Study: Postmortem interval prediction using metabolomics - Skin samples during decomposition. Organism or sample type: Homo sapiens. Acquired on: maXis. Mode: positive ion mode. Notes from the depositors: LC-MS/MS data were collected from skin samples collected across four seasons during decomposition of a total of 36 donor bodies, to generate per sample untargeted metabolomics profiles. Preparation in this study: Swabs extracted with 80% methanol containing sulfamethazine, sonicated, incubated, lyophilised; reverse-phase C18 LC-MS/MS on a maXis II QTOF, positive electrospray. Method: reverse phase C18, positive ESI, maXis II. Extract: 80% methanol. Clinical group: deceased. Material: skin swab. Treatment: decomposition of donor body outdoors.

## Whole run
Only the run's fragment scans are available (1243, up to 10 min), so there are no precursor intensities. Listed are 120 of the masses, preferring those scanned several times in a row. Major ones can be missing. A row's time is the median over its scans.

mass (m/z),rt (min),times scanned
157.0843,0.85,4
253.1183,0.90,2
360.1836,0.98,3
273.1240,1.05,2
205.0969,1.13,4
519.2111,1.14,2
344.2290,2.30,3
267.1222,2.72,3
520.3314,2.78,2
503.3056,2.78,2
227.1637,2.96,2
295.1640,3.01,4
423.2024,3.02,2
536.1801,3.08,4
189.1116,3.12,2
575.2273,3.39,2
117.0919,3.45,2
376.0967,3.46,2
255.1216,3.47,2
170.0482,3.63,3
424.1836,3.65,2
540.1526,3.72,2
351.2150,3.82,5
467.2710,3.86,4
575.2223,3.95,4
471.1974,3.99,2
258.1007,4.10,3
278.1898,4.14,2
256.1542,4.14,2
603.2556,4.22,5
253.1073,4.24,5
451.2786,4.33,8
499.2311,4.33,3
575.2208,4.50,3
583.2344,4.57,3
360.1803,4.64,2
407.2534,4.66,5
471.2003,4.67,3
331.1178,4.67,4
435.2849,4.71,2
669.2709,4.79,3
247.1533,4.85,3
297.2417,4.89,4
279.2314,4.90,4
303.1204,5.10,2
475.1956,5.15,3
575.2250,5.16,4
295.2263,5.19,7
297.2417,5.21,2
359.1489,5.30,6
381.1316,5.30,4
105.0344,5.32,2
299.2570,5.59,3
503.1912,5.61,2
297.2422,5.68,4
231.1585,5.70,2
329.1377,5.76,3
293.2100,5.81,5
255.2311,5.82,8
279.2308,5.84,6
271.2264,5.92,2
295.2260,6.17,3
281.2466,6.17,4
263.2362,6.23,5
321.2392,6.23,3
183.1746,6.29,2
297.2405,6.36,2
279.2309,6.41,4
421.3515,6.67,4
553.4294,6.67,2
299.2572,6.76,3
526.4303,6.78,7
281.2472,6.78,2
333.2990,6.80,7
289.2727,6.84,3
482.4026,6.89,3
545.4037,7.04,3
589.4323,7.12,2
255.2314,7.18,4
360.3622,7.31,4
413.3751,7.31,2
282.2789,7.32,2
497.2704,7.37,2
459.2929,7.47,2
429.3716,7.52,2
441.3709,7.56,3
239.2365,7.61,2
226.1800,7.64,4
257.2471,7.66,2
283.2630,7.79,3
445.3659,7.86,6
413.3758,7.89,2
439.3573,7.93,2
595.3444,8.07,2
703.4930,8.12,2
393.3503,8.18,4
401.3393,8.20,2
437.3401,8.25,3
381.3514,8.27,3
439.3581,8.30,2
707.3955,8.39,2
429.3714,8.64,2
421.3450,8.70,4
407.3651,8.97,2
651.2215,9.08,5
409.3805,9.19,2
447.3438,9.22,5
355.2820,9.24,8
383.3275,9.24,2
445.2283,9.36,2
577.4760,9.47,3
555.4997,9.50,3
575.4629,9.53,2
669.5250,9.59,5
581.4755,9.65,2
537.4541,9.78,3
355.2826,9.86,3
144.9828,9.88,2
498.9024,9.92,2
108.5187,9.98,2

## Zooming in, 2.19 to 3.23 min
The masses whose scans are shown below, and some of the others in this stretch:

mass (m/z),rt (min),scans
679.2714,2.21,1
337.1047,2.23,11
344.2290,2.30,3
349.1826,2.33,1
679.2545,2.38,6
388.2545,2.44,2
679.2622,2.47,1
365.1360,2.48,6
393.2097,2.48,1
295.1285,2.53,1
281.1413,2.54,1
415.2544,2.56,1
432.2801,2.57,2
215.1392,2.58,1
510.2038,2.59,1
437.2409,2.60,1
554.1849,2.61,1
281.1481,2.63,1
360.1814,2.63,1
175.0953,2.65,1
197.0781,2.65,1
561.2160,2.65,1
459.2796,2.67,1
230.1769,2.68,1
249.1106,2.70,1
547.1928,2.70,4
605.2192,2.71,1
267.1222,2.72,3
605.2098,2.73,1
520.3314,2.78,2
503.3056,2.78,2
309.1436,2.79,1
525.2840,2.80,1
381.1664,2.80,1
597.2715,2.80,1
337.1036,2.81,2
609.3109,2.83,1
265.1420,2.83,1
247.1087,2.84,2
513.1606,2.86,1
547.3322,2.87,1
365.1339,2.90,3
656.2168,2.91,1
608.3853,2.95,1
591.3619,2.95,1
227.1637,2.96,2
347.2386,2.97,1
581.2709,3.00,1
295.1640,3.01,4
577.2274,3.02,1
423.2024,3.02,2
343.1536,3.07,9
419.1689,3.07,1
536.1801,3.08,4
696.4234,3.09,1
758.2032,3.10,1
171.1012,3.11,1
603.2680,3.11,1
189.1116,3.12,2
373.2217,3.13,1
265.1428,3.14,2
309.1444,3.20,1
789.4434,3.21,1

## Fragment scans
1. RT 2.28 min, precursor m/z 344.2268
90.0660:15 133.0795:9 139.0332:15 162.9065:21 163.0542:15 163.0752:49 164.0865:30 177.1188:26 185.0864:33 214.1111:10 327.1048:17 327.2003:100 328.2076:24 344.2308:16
Ion formula C14H34NO8+; adduct and structure open. This scan alone may not settle the call.

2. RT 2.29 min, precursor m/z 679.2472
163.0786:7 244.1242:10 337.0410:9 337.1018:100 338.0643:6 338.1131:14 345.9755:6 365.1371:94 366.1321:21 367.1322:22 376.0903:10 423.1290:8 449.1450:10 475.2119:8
Best ion formula, uncertain: C35H35N8O5S+. This scan alone may not settle the call. Confidence 0.61.
Structure candidates for C35H34N8O5S [M+H]+, most likely first: [C-]#[N+]C(=Cc1cc2c(s1)-c1ccc(N(C)CCOC(=O)NCc3ccc(COc4nc(N)nc5nc[nH]c45)cc3)cc1C2(C)C)C(=O)OC (0.21); COC(=O)C(C#N)=Cc1cc2c(s1)-c1ccc(N(C)CCOC(=O)NCc3ccc(COc4nc(N)nc5nc[nH]c45)cc3)cc1C2(C)C (0.06); not listed (0.73)

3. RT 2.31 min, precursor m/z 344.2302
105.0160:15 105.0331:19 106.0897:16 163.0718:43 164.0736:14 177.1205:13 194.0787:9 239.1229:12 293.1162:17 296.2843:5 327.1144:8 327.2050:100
Best ion formula, uncertain: C14H34NO8+. This scan alone may not settle the call.

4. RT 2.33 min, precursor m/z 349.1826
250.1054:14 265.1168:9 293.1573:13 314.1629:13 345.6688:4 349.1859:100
Best ion formula, uncertain: C14H30NaO8+. Another ion of the same compound would help confirm this.

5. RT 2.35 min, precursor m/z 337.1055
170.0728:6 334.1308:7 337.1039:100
Best ion formula, uncertain: C18H18NaO5+. Another ion of the same compound would help confirm this.

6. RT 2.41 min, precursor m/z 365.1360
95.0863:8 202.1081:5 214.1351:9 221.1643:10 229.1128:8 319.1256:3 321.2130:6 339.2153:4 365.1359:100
Best ion formula, uncertain: C20H22NaO5+. Another ion of the same compound would help confirm this.

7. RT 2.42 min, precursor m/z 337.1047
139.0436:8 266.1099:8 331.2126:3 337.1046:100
Ion formula C18H18NaO5+; adduct and structure open. Another ion of the same compound would help confirm this.

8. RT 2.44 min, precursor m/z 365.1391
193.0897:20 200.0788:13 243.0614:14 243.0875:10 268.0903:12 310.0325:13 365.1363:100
Best ion formula, uncertain: C20H22NaO5+. Another ion of the same compound would help confirm this.

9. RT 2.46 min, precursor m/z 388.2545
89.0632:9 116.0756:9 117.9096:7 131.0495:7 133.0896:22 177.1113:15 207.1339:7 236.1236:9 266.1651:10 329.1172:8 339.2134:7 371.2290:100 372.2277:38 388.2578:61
Best ion formula, uncertain: C16H38NO9+. Another ion of the same compound would help confirm this. Confidence 0.77.

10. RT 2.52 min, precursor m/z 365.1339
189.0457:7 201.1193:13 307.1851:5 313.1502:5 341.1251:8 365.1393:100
Ion formula C20H22NaO5+; adduct and structure open. Another ion of the same compound would help confirm this.

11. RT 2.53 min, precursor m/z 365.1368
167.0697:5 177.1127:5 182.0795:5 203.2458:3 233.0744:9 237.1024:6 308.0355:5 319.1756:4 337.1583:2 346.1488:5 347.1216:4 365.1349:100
Ion formula C20H22NaO5+; adduct and structure open. Another ion of the same compound would help confirm this.

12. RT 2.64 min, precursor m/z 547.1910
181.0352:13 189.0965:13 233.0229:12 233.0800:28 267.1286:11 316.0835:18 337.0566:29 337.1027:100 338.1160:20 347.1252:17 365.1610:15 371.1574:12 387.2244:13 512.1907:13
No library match. Tentative formulas, best first: C26H31N2O11+, score 0.12. Losses from the precursor: C6H8O6 to 371.1574.

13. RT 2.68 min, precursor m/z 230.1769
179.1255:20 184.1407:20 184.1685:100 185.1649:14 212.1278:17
Ion formula C12H24NO3+; adduct and structure open. This scan alone may not settle the call. Confidence 0.95.

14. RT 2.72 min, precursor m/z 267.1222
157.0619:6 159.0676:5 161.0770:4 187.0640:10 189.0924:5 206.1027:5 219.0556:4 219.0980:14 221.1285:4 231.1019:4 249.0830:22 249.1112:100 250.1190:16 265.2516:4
Best ion formula, uncertain: C14H19O5+. Confidence 0.57.

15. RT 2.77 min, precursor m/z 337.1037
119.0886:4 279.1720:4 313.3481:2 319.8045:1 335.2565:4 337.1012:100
Best ion formula, uncertain: C18H18NaO5+. Another ion of the same compound would help confirm this.

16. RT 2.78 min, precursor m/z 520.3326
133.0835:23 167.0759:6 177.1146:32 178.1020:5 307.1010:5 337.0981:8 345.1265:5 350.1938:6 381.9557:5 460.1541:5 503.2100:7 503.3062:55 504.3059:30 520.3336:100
Best ion formula, uncertain: C22H50NO12+. Confidence 0.74.

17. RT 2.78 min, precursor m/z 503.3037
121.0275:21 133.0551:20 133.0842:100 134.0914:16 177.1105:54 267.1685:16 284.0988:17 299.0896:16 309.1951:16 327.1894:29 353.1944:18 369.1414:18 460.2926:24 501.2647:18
Ion formula C22H47O12+; adduct and structure open. This scan alone may not settle the call. Some main peaks are unassigned, so the spectrum may be mixed.

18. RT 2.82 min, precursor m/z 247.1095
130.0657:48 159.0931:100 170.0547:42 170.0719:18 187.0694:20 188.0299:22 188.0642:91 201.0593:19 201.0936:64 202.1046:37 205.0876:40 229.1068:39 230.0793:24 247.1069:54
Ion formula C13H15N2O3+; adduct and structure open. This scan alone may not settle the call. Some main peaks are unassigned, so the spectrum may be mixed.

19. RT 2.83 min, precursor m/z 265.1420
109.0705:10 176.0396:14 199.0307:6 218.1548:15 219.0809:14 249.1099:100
Best ion formula, uncertain: C15H21O4+. This scan alone may not settle the call. Confidence 0.86.

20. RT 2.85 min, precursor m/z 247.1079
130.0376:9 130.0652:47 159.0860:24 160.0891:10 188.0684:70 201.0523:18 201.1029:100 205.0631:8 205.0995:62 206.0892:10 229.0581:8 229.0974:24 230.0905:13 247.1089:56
[M+H]+ of C13H14N2O3; best candidate, uncertain: N-Acetyltryptophan, CC(=O)NC(Cc1c[nH]c2ccccc12)C(=O)O. Confidence 0.56. Class: Carboxylic acids and derivatives.
Structure candidates for C13H14N2O3 [M+H]+, most likely first: N-Acetyltryptophan, CC(=O)NC(Cc1c[nH]c2ccccc12)C(=O)O (0.56); not listed (0.44)

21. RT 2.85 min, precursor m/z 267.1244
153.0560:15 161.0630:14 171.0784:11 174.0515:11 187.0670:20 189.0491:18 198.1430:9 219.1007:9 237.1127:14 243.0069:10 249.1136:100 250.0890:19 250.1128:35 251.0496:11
[M+H]+ of C15H14N4O; best candidate, uncertain: fepitrizol, Cn1nc(-c2cccnc2)nc1-c1ccccc1CO. This scan alone may not settle the call. Confidence 0.66.
Structure candidates for C15H14N4O [M+H]+, most likely first: fepitrizol, Cn1nc(-c2cccnc2)nc1-c1ccccc1CO (0.66); not listed (0.34)

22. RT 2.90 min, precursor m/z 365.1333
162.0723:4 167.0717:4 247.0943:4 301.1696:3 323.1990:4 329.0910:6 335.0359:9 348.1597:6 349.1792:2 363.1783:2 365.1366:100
Best ion formula, uncertain: C20H22NaO5+. Another ion of the same compound would help confirm this.

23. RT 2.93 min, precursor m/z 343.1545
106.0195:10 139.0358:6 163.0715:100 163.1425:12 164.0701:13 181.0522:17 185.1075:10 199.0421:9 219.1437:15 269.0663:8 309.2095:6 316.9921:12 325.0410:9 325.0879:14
Ion formula C20H23O5+; adduct and structure open. This scan alone may not settle the call. Some main peaks are unassigned, so the spectrum may be mixed.

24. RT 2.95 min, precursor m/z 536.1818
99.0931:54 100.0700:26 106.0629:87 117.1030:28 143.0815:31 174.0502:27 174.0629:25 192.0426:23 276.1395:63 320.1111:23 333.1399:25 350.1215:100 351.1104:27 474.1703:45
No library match. No confident formula. Small ions: 117.1030 C5H13N2O+, 99.0931 C5H11N2+.

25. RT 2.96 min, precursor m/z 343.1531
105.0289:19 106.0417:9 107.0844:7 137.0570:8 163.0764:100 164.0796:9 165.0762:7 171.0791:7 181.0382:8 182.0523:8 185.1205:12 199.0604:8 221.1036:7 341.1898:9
[M+H]+ of C20H22O5; probably Di(propylene glycol) dibenzoate, CC(COCC(C)OC(=O)c1ccccc1)OC(=O)c1ccccc1 or a near isomer. Confidence 0.74.
Structure candidates for C20H22O5 [M+H]+, most likely first: Di(propylene glycol) dibenzoate, CC(COCC(C)OC(=O)c1ccccc1)OC(=O)c1ccccc1 (0.43); 2-(2-benzoyloxypropoxy)propyl benzoate, CC(COC(=O)c1ccccc1)OCC(C)OC(=O)c1ccccc1 (0.05); not listed (0.52)

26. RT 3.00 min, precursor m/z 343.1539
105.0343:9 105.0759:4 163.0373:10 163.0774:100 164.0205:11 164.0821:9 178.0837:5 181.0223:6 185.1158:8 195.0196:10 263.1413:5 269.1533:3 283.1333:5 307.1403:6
Ion formula C20H23O5+; adduct and structure open. This scan alone may not settle the call. Some main peaks are unassigned, so the spectrum may be mixed.

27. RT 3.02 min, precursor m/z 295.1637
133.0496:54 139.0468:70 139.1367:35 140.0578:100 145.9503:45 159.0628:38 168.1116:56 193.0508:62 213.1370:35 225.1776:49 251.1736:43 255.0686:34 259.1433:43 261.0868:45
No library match. No confident formula. Losses from the precursor: 2 H2O to 259.1433, CO2 to 251.1736.

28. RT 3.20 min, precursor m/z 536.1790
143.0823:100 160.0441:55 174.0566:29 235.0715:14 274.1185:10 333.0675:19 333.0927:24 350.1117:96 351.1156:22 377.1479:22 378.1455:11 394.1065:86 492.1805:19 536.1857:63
[M+H]+ of C23H29N5O8S; probably CCN1CCN(C(=O)NC(C(=O)NC(C(=O)O)C2NC(C(=O)O)C(C)(C)S2)c2ccccc2)C(=O)C1=O or a near isomer. Confidence 0.72. Class: Carboxylic acids and derivatives.

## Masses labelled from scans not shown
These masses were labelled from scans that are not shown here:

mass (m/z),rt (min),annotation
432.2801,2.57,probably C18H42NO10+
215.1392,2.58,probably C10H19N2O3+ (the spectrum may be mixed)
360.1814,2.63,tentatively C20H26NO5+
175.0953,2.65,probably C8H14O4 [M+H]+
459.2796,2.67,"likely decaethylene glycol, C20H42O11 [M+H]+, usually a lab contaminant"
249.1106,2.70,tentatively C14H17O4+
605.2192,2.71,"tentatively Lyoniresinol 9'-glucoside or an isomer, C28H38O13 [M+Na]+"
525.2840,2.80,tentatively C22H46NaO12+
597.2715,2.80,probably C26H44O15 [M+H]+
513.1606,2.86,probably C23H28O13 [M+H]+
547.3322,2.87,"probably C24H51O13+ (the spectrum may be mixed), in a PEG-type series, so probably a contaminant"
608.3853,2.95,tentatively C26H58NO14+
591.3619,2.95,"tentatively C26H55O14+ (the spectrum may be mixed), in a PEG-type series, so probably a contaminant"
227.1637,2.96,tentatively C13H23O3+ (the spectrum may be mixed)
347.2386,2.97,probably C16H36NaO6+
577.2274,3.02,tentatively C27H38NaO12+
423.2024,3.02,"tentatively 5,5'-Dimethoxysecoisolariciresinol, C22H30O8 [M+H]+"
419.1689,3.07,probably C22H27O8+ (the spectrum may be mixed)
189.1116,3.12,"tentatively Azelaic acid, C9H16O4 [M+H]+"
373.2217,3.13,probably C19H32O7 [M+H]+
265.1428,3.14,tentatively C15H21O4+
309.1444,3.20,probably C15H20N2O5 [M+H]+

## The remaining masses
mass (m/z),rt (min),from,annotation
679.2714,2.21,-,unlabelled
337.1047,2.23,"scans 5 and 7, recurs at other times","tentatively C18H18NaO5+ (perhaps background, or a peak's tail)"
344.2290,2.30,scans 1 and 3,probably C14H34NO8+
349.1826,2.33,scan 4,tentatively C14H30NaO8+
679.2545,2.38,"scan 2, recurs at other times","tentatively C35H35N8O5S+ (perhaps background, or a peak's tail)"
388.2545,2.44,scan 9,tentatively C16H38NO9+
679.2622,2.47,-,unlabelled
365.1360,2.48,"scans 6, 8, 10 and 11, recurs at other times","tentatively C20H22NaO5+ (perhaps background, or a peak's tail)"
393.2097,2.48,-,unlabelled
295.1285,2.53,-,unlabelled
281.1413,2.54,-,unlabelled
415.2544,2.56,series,"probably an ethoxylated polymer, one of a series 44.026 Da apart in neutral mass"
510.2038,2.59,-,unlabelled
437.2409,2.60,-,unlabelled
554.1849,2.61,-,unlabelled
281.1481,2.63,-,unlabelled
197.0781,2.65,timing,probably [M+Na]+ of the molecule that gives 175.0953 (C8H14O4)
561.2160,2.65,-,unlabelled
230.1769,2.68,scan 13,probably C12H24NO3+
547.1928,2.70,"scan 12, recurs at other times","unlabelled (perhaps background, or a peak's tail)"
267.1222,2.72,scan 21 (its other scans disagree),"tentatively fepitrizol, C15H14N4O [M+H]+"
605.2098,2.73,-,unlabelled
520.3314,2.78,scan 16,tentatively C22H50NO12+
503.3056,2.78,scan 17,"probably C22H47O12+ (the spectrum may be mixed), in a PEG-type series, so probably a contaminant"
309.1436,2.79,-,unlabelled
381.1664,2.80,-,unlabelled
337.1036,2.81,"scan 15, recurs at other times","tentatively C18H18NaO5+ (perhaps background, or a peak's tail)"
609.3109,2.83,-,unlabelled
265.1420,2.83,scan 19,tentatively C15H21O4+
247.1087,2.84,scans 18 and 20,"tentatively N-Acetyltryptophan, C13H14N2O3 [M+H]+"
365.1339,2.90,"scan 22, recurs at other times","tentatively C20H22NaO5+ (perhaps background, or a peak's tail)"
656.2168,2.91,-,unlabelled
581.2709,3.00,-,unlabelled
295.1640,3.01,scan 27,unlabelled
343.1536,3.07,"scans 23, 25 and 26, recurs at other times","likely Di(propylene glycol) dibenzoate or an isomer, C20H22O5 [M+H]+, usually a lab contaminant (perhaps background, or a peak's tail)"
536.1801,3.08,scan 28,"likely CCN1CCN(C(=O)NC(C(=O)NC(C(=O)O)C2NC(C(=O)O)C(C)(C)S2)c2ccccc2)C(=O)C1=O or an isomer, C23H29N5O8S [M+H]+"
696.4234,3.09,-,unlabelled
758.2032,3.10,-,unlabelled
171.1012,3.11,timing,probably [M+H-H2O]+ of the molecule that gives 189.1116 (tentatively Azelaic acid)
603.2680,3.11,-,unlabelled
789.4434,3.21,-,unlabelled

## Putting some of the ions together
- At 2.65 min, 2 masses probably come from one molecule, C8H14O4: 175.0953 [M+H]+ and 197.0781 [M+Na]+.
- At 3.12 min, 2 masses probably come from one molecule, tentatively Azelaic acid (C9H16O4): 189.1116 [M+H]+ and 171.1012 [M+H-H2O]+.